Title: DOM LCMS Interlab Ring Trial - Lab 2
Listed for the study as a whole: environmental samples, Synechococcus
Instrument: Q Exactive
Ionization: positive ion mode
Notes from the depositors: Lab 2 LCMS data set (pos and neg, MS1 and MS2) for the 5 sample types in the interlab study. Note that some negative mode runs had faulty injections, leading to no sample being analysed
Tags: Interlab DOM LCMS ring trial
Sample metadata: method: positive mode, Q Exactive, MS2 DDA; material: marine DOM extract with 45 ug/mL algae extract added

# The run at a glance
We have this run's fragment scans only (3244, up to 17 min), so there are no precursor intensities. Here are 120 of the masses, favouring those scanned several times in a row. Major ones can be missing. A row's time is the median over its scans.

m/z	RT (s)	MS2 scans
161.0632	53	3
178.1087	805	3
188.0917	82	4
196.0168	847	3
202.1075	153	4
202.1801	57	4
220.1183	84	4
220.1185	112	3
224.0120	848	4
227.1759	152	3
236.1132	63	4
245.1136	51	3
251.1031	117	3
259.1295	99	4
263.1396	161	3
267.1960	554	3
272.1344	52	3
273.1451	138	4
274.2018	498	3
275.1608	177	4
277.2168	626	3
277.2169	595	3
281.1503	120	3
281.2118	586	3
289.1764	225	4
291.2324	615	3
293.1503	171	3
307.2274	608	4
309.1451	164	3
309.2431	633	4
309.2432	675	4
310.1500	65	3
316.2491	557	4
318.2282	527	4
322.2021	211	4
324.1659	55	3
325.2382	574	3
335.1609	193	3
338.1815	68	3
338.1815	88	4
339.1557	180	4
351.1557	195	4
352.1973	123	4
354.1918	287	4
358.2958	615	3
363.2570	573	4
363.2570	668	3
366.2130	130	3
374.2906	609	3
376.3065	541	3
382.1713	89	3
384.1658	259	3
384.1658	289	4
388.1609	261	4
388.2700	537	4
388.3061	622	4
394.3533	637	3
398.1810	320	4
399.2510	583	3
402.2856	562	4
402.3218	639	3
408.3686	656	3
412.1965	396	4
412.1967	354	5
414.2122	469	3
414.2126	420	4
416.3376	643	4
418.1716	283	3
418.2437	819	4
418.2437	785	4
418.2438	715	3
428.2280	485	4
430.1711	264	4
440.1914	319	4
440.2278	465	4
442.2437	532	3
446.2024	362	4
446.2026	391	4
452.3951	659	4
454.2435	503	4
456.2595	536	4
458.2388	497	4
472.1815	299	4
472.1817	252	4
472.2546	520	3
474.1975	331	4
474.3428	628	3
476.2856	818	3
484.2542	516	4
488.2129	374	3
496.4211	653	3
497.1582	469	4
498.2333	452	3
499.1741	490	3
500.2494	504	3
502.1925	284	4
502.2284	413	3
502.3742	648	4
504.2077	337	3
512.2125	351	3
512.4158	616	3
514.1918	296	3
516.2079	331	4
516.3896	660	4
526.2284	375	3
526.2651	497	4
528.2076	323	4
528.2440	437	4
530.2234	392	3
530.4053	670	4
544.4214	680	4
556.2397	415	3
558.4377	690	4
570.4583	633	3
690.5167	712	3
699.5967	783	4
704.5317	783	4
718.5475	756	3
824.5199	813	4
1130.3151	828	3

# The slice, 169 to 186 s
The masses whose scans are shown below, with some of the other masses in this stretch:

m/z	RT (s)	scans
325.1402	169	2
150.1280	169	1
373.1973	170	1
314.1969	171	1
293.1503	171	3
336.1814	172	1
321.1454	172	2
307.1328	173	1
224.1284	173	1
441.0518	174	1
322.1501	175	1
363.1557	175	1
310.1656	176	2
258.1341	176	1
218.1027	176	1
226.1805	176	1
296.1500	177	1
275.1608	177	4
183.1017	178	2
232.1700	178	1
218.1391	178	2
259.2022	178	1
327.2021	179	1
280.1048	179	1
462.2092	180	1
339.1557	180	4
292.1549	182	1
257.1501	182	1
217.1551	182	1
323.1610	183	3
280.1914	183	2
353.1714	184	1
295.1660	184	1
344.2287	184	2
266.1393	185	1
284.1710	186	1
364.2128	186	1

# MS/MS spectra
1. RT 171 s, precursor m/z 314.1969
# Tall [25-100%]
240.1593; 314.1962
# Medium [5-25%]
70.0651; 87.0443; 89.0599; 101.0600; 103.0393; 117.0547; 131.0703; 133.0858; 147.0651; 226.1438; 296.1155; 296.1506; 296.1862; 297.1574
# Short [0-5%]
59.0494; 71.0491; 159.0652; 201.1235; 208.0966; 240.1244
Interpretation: Likely formula C16H27NO5 ([M+H]+, ion C16H28NO5+). (p = 0.73).
Fragment ions:
m/z 59.0494 C3H7O+
m/z 70.0651 C4H8N+
m/z 71.0491 C4H7O+
m/z 87.0443 C4H7O2+
m/z 89.0599 C4H9O2+
m/z 101.0600 C5H9O2+
m/z 103.0393 C4H7O3+
m/z 117.0547 C5H9O3+
m/z 131.0703 C6H11O3+
m/z 133.0858 C6H13O3+
m/z 147.0651 C6H11O4+
m/z 159.0652 C7H11O4+
m/z 226.1438 C12H20NO3+
m/z 240.1593 C13H22NO3+
m/z 296.1862 C16H26NO4+
m/z 314.1962 C16H28NO5+ precursor

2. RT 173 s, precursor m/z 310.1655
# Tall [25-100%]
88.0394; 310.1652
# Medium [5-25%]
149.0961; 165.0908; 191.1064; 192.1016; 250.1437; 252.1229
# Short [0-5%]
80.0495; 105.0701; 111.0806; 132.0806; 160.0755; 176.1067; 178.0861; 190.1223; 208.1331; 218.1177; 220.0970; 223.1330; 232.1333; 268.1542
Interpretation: Composition C16H24NO5+; not identified further. (p = 1.00).
Fragment ions:
m/z 80.0495 C5H6N+
m/z 88.0394 C3H6NO2+
m/z 105.0701 C8H9+
m/z 111.0806 C7H11O+
m/z 132.0806 C9H10N+
m/z 149.0961 C10H13O+
m/z 160.0755 C10H10NO+
m/z 165.0908 C10H13O2+
m/z 176.1067 C11H14NO+
m/z 178.0861 C10H12NO2+
m/z 190.1223 C12H16NO+
m/z 191.1064 C12H15O2+
m/z 192.1016 C11H14NO2+
m/z 208.1331 C12H18NO2+
m/z 218.1177 C13H16NO2+
m/z 220.0970 C12H14NO3+
m/z 223.1330 C13H19O3+
m/z 232.1333 C14H18NO2+
m/z 250.1437 C14H20NO3+
m/z 252.1229 C13H18NO4+
m/z 268.1542 C14H22NO4+
m/z 310.1652 C16H24NO5+ precursor

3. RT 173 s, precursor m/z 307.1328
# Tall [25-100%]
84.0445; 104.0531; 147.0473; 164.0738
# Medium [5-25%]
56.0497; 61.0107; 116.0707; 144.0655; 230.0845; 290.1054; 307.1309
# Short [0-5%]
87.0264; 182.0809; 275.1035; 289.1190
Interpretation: Composition C12H23N2O5S+; not identified further. (p = 1.00).
Fragment ions:
m/z 56.0497 C3H6N+
m/z 61.0107 C2H5S+
m/z 84.0445 C4H6NO+
m/z 104.0531 C4H10NS+
m/z 116.0707 C5H10NO2+
m/z 144.0655 C6H10NO3+
m/z 147.0473 C6H11O2S+
m/z 164.0738 C6H14NO2S+
m/z 182.0809 C9H12NO3+
m/z 230.0845 C10H16NO3S+
m/z 290.1054 C12H20NO5S+
m/z 307.1309 C12H23N2O5S+ precursor

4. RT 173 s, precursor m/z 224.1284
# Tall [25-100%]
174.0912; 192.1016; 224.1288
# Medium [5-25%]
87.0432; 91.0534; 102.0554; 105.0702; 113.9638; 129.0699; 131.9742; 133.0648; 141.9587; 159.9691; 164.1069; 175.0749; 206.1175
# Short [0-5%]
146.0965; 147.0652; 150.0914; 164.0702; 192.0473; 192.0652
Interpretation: Composition C12H18NO3+; not identified further. (p = 1.00).
Fragment ions:
m/z 87.0432 C4H7O2+
m/z 91.0534 C7H7+
m/z 102.0554 C4H8NO2+
m/z 105.0702 C8H9+
m/z 129.0699 C10H9+
m/z 133.0648 C9H9O+
m/z 146.0965 C10H12N+
m/z 150.0914 C9H12NO+
m/z 164.0702 C9H10NO2+
m/z 164.1069 C10H14NO+
m/z 174.0912 C11H12NO+
m/z 175.0749 C11H11O2+
m/z 192.1016 C11H14NO2+
m/z 206.1175 C12H16NO2+
m/z 224.1288 C12H18NO3+ precursor

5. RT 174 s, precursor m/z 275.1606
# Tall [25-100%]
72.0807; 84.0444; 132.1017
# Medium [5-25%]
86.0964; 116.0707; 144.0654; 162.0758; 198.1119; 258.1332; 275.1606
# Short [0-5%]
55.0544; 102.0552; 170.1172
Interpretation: Likely formula C12H22N2O5 ([M+H]+, ion C12H23N2O5+). (p = 0.99).
Fragment ions:
m/z 72.0807 C4H10N+
m/z 84.0444 C4H6NO+
m/z 86.0964 C5H12N+
m/z 116.0707 C5H10NO2+
m/z 132.1017 C6H14NO2+
m/z 144.0654 C6H10NO3+
m/z 162.0758 C6H12NO4+
m/z 170.1172 C9H16NO2+
m/z 198.1119 C10H16NO3+
m/z 258.1332 C12H20NO5+
m/z 275.1606 C12H23N2O5+ precursor
Possible structures for C12H22N2O5 [M+H]+ (probability):
COC(=O)C(N)CCC(=O)NC(C(=O)OC)C(C)C (in silico) (0.14)
something else (0.86)

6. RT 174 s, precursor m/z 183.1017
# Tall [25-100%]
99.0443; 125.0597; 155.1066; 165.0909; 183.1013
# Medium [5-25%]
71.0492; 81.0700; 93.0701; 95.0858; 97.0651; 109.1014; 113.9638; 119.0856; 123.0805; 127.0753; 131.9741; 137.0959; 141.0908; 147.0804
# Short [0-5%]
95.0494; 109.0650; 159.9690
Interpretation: Composition C10H15O3+; not identified further. (p = 1.00).
Fragment ions:
m/z 71.0492 C4H7O+
m/z 81.0700 C6H9+
m/z 93.0701 C7H9+
m/z 95.0858 C7H11+
m/z 97.0651 C6H9O+
m/z 99.0443 C5H7O2+
m/z 109.1014 C8H13+
m/z 119.0856 C9H11+
m/z 125.0597 C7H9O2+
m/z 127.0753 C7H11O2+
m/z 137.0959 C9H13O+
m/z 141.0908 C8H13O2+
m/z 147.0804 C10H11O+
m/z 155.1066 C9H15O2+
m/z 165.0909 C10H13O2+
m/z 183.1013 C10H15O3+ precursor

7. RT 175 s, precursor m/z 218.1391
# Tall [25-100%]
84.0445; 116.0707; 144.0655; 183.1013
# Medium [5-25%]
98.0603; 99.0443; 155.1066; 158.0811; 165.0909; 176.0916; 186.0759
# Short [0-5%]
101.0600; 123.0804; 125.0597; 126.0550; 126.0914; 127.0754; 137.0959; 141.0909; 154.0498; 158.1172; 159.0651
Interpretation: Composition C10H20NO4+; not identified further. (p = 1.00).
Fragment ions:
m/z 84.0445 C4H6NO+
m/z 98.0603 C5H8NO+
m/z 99.0443 C5H7O2+
m/z 116.0707 C5H10NO2+
m/z 144.0655 C6H10NO3+
m/z 155.1066 C9H15O2+
m/z 158.0811 C7H12NO3+
m/z 158.1172 C8H16NO2+
m/z 165.0909 C10H13O2+
m/z 176.0916 C7H14NO4+
m/z 183.1013 C10H15O3+

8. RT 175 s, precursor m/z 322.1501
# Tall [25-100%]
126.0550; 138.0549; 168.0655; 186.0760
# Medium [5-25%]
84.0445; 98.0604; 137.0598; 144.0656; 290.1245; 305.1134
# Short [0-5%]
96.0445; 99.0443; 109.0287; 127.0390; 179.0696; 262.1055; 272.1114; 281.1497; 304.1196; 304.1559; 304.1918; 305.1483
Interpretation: Likely formula C13H23NO8 ([M+H]+, ion C13H24NO8+). (p = 0.97). Likely class: Organooxygen compounds.
Fragment ions:
m/z 84.0445 C4H6NO+
m/z 96.0445 C5H6NO+
m/z 98.0604 C5H8NO+
m/z 126.0550 C6H8NO2+
m/z 137.0598 C8H9O2+
m/z 138.0549 C7H8NO2+
m/z 144.0656 C6H10NO3+
m/z 168.0655 C8H10NO3+
m/z 186.0760 C8H12NO4+
m/z 290.1245 C12H20NO7+

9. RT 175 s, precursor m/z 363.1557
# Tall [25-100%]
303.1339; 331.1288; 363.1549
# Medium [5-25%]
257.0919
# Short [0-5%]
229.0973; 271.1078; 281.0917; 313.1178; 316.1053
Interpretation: Likely formula C18H22N2O6 ([M+H]+, ion C18H23N2O6+). (p = 0.98).
Fragment ions:
m/z 229.0973 C13H13N2O2+
m/z 257.0919 C14H13N2O3+
m/z 303.1339 C16H19N2O4+
m/z 331.1288 C17H19N2O5+
m/z 363.1549 C18H23N2O6+ precursor

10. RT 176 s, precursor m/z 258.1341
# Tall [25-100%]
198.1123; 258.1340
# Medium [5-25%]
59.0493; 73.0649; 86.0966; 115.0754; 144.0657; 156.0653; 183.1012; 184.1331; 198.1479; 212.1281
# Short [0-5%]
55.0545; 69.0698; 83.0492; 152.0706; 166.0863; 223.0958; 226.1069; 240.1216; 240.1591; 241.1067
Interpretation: Appears at about the same time as scan 5, and the two masses fit one molecule, C12H22N2O5, as [M+H]+ there and [M+H-NH3]+ here. The ion is then C12H20NO5+.
Fragment ions:
m/z 55.0545 C4H7+
m/z 59.0493 C3H7O+
m/z 73.0649 C4H9O+
m/z 86.0966 C5H12N+
m/z 115.0754 C6H11O2+
m/z 144.0657 C6H10NO3+
m/z 152.0706 C8H10NO2+
m/z 156.0653 C7H10NO3+
m/z 183.1012 C10H15O3+
m/z 184.1331 C10H18NO2+
m/z 198.1123 C10H16NO3+
m/z 212.1281 C11H18NO3+
m/z 241.1067 C12H17O5+
m/z 258.1340 C12H20NO5+ precursor

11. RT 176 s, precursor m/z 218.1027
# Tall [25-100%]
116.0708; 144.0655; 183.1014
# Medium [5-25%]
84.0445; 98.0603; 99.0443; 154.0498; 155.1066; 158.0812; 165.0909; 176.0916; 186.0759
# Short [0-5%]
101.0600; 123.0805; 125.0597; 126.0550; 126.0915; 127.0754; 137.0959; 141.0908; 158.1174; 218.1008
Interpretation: Likely formula C9H15NO5 ([M+H]+, ion C9H16NO5+). (p = 0.98).
Fragment ions:
m/z 84.0445 C4H6NO+
m/z 98.0603 C5H8NO+
m/z 99.0443 C5H7O2+
m/z 116.0708 C5H10NO2+
m/z 126.0550 C6H8NO2+
m/z 144.0655 C6H10NO3+
m/z 154.0498 C7H8NO3+
m/z 158.0812 C7H12NO3+
m/z 176.0916 C7H14NO4+
m/z 186.0759 C8H12NO4+
m/z 218.1008 C9H16NO5+ precursor
Possible structures for C9H15NO5 [M+H]+ (probability):
dimethyl (2S)-2-acetamidopentanedioate, COC(=O)CCC(NC(C)=O)C(=O)OC (0.45)
2-(butanoylamino)pentanedioic acid, CCCC(=O)NC(CCC(=O)O)C(=O)O (0.16)
something else (0.39)

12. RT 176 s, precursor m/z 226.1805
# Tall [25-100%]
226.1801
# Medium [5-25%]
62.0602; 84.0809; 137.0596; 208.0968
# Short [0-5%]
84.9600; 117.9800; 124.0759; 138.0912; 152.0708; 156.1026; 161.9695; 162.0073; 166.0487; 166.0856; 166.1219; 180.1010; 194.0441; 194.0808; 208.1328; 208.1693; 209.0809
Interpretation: Ion formula probably C13H24NO2+.

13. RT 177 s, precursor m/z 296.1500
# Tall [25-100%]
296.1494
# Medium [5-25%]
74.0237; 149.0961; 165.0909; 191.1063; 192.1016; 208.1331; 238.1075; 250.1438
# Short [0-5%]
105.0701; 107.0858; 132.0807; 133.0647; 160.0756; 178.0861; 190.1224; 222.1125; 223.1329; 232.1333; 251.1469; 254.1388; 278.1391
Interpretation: Likely formula C15H21NO5 ([M+H]+, ion C15H22NO5+). (p = 0.88).
Fragment ions:
m/z 74.0237 C2H4NO2+
m/z 105.0701 C8H9+
m/z 107.0858 C8H11+
m/z 132.0807 C9H10N+
m/z 133.0647 C9H9O+
m/z 149.0961 C10H13O+
m/z 160.0756 C10H10NO+
m/z 165.0909 C10H13O2+
m/z 178.0861 C10H12NO2+
m/z 190.1224 C12H16NO+
m/z 191.1063 C12H15O2+
m/z 192.1016 C11H14NO2+
m/z 208.1331 C12H18NO2+
m/z 222.1125 C12H16NO3+
m/z 223.1329 C13H19O3+
m/z 232.1333 C14H18NO2+
m/z 238.1075 C12H16NO4+
m/z 250.1438 C14H20NO3+
m/z 254.1388 C13H20NO4+
m/z 278.1391 C15H20NO4+
m/z 296.1494 C15H22NO5+ precursor

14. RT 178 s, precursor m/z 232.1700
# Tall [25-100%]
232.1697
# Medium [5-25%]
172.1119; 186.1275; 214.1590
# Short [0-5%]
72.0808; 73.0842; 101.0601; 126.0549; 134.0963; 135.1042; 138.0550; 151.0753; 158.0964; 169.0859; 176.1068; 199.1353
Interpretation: Likely formula C15H21NO ([M+H]+, ion C15H22NO+). (p = 0.92).
Fragment ions:
m/z 72.0808 C4H10N+
m/z 134.0963 C9H12N+
m/z 158.0964 C11H12N+
m/z 172.1119 C12H14N+
m/z 186.1275 C13H16N+
m/z 214.1590 C15H20N+
m/z 232.1697 C15H22NO+ precursor

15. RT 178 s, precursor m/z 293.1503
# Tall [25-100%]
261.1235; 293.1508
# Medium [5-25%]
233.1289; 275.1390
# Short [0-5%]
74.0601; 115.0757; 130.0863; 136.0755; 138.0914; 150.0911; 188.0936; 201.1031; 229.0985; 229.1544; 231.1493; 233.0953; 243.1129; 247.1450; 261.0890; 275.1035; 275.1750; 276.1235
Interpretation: Composition C15H21N2O4+; not identified further. (p = 0.99).
Fragment ions:
m/z 74.0601 C3H8NO+
m/z 115.0757 C6H11O2+
m/z 130.0863 C6H12NO2+
m/z 136.0755 C8H10NO+
m/z 150.0911 C9H12NO+
m/z 201.1031 C12H13N2O+
m/z 231.1493 C14H19N2O+
m/z 233.1289 C13H17N2O2+
m/z 243.1129 C14H15N2O2+
m/z 261.1235 C14H17N2O3+
m/z 275.1390 C15H19N2O3+
m/z 276.1235 C15H18NO4+
m/z 293.1508 C15H21N2O4+ precursor

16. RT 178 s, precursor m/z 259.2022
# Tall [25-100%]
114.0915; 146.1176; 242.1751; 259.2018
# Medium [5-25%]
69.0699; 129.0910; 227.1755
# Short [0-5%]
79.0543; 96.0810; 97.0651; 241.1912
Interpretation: Likely formula C13H26N2O3 ([M+H]+, ion C13H27N2O3+). (p = 0.98). Likely class: Fatty Acyls.
Fragment ions:
m/z 69.0699 C5H9+
m/z 96.0810 C6H10N+
m/z 97.0651 C6H9O+
m/z 114.0915 C6H12NO+
m/z 129.0910 C7H13O2+
m/z 146.1176 C7H16NO2+
m/z 227.1755 C12H23N2O2+
m/z 241.1912 C13H25N2O2+
m/z 242.1751 C13H24NO3+
m/z 259.2018 C13H27N2O3+ precursor
Possible structures for C13H26N2O3 [M+H]+ (probability):
methyl 6-(6-aminohexanoylamino)hexanoate, COC(=O)CCCCCNC(=O)CCCCCN (in silico) (0.21)
something else (0.79)

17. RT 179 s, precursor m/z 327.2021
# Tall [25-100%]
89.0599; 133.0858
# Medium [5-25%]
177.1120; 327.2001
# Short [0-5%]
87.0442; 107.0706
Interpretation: Composition C14H31O8+; not identified further. (p = 1.00).
Fragment ions:
m/z 89.0599 C4H9O2+
m/z 107.0706 C4H11O3+
m/z 133.0858 C6H13O3+
m/z 177.1120 C8H17O4+
m/z 327.2001 C14H31O8+ precursor

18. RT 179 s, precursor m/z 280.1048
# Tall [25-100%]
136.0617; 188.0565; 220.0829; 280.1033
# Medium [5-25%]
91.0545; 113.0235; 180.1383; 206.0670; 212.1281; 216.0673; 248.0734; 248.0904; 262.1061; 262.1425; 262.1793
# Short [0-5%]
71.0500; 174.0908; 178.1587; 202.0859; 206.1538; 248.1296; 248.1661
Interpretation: Likely formula C11H13N5O4 ([M+H]+, ion C11H14N5O4+). (p = 0.93). Likely class: Carboxylic acids and derivatives.
Fragment ions:
m/z 71.0500 C4H7O+
m/z 91.0545 C7H7+
m/z 113.0235 C5H5O3+
m/z 136.0617 C5H6N5+
m/z 188.0565 C8H6N5O+
m/z 206.0670 C8H8N5O2+
m/z 220.0829 C9H10N5O2+
m/z 280.1033 C11H14N5O4+ precursor
Possible structures for C11H13N5O4 [M+H]+ (probability):
COC(=O)CC(Nc1ncnc2nc[nH]c12)C(=O)OC (in silico) (0.17)
something else (0.83)

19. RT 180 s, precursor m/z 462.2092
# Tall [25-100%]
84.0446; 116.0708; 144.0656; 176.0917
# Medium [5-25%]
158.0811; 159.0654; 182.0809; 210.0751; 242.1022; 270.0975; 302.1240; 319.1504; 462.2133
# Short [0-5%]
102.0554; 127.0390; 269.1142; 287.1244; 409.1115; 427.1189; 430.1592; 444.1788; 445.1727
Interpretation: Tentative formulas, best first: C19H32N3O10+ 0.51; C20H36N3O5S2+ 0.10. Top candidate: [M+H]+ of C19H31N3O10. Assuming C19H32N3O10+: assigned product ions: 319.1504 C13H23N2O7+, 302.1240 C13H20NO7+, 270.0975 C12H16NO6+, 242.1022 C11H16NO5+, 182.0809 C9H12NO3+, 176.0917 C7H14NO4+, 159.0654 C7H11O4+, 158.0811 C7H12NO3+, 144.0656 C6H10NO3+, 116.0708 C5H10NO2+, 84.0446 C4H6NO+.

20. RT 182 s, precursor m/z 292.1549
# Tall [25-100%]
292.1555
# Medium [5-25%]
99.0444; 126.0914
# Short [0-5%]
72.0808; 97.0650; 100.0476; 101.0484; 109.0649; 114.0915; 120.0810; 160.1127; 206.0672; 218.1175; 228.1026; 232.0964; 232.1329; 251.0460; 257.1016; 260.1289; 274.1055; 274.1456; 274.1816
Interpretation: Composition C16H22NO4+; not identified further. (p = 0.99).
Fragment ions:
m/z 72.0808 C4H10N+
m/z 97.0650 C6H9O+
m/z 99.0444 C5H7O2+
m/z 109.0649 C7H9O+
m/z 114.0915 C6H12NO+
m/z 120.0810 C8H10N+
m/z 126.0914 C7H12NO+
m/z 160.1127 C11H14N+
m/z 218.1175 C13H16NO2+
m/z 228.1026 C14H14NO2+
m/z 232.0964 C13H14NO3+
m/z 232.1329 C14H18NO2+
m/z 260.1289 C15H18NO3+
m/z 292.1555 C16H22NO4+ precursor

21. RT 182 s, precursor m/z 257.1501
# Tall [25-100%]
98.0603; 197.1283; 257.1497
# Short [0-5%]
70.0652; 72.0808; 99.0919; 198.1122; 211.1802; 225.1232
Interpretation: Composition C12H21N2O4+; not identified further. (p = 0.98).
Fragment ions:
m/z 98.0603 C5H8NO+
m/z 99.0919 C5H11N2+
m/z 197.1283 C10H17N2O2+
m/z 257.1497 C12H21N2O4+ precursor

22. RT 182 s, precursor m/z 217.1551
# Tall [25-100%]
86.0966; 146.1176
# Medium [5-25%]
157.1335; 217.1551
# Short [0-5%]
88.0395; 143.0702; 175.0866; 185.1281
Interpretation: Likely formula C10H20N2O3 ([M+H]+, ion C10H21N2O3+). (p = 0.99).
Fragment ions:
m/z 86.0966 C5H12N+
m/z 146.1176 C7H16NO2+
m/z 157.1335 C8H17N2O+
m/z 217.1551 C10H21N2O3+ precursor

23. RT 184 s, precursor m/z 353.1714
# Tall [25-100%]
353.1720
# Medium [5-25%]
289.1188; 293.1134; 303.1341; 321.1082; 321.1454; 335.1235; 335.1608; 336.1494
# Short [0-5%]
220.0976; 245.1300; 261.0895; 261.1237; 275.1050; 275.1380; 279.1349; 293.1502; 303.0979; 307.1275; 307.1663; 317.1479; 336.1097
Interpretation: Neutral losses: H2O to 335.1608, CH4O to 321.1454, C2H4O2 to 293.1502. Tentative formulas, best first: C17H25N2O6+ 0.82. Top candidate: [M+H]+ of C17H24N2O6. Assuming C17H25N2O6+: fragment formulas: 335.1608 C17H23N2O5+, 321.1454 C16H21N2O5+, 307.1663 C16H23N2O4+, 303.1341 C16H19N2O4+, 293.1502 C15H21N2O4+, 293.1134 C14H17N2O5+, 289.1188 C15H17N2O4+, 279.1349 C14H19N2O4+, 275.1380 C15H19N2O3+, 261.1237 C14H17N2O3+, 220.0976 C12H14NO3+.

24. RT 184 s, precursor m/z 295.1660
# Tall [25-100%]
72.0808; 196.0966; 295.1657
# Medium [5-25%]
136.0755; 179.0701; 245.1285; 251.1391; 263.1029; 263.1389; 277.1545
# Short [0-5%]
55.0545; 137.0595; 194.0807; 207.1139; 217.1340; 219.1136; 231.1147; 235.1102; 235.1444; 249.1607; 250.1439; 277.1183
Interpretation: Likely formula C15H22N2O4 ([M+H]+, ion C15H23N2O4+). (p = 0.97).
Fragment ions:
m/z 55.0545 C4H7+
m/z 72.0808 C4H10N+
m/z 136.0755 C8H10NO+
m/z 137.0595 C8H9O2+
m/z 179.0701 C10H11O3+
m/z 194.0807 C10H12NO3+
m/z 196.0966 C10H14NO3+
m/z 207.1139 C11H15N2O2+
m/z 217.1340 C13H17N2O+
m/z 219.1136 C12H15N2O2+
m/z 235.1444 C13H19N2O2+
m/z 245.1285 C14H17N2O2+
m/z 249.1607 C14H21N2O2+
m/z 250.1439 C14H20NO3+
m/z 251.1391 C13H19N2O3+
m/z 263.1389 C14H19N2O3+
m/z 277.1545 C15H21N2O3+
m/z 295.1657 C15H23N2O4+ precursor
Possible structures for C15H22N2O4 [M+H]+ (probability):
COC(=O)C(Cc1ccc(O)cc1)NC(=O)C(N)C(C)C (0.28)
something else (0.72)

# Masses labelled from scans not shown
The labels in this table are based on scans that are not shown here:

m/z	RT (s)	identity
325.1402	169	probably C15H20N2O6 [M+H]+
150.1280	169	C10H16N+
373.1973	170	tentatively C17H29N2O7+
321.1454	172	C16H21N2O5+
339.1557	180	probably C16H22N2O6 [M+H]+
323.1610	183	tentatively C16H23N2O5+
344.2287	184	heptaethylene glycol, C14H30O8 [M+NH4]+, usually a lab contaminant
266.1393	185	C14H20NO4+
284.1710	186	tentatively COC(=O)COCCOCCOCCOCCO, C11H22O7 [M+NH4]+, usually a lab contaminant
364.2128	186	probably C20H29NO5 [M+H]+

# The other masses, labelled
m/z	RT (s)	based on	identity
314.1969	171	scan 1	probably C16H27NO5 [M+H]+
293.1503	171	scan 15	C15H21N2O4+
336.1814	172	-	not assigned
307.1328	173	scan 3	C12H23N2O5S+
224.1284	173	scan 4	C12H18NO3+
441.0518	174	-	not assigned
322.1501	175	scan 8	probably C13H23NO8 [M+H]+
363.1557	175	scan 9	probably C18H22N2O6 [M+H]+
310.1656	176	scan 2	C16H24NO5+
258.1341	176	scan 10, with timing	probably [M+H-NH3]+ of the molecule that gives 275.1608 (C12H22N2O5)
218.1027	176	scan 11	probably C9H15NO5 [M+H]+
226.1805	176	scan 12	tentatively C13H24NO2+
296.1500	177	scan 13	probably C15H21NO5 [M+H]+
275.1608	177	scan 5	probably C12H22N2O5 [M+H]+
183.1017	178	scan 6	C10H15O3+
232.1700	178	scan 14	probably C15H21NO [M+H]+
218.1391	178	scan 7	C10H20NO4+
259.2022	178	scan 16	probably C13H26N2O3 [M+H]+
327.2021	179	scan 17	C14H31O8+, in a PEG-type series, so probably a contaminant
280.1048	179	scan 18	probably C11H13N5O4 [M+H]+
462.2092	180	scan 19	not assigned
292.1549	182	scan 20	C16H22NO4+
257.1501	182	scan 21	C12H21N2O4+
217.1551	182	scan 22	probably C10H20N2O3 [M+H]+
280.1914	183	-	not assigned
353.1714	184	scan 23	not assigned
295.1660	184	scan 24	probably C15H22N2O4 [M+H]+

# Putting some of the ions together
- At 177 s, 2 masses probably come from one molecule, C12H22N2O5: 275.1608 [M+H]+ and 258.1341 [M+H-NH3]+.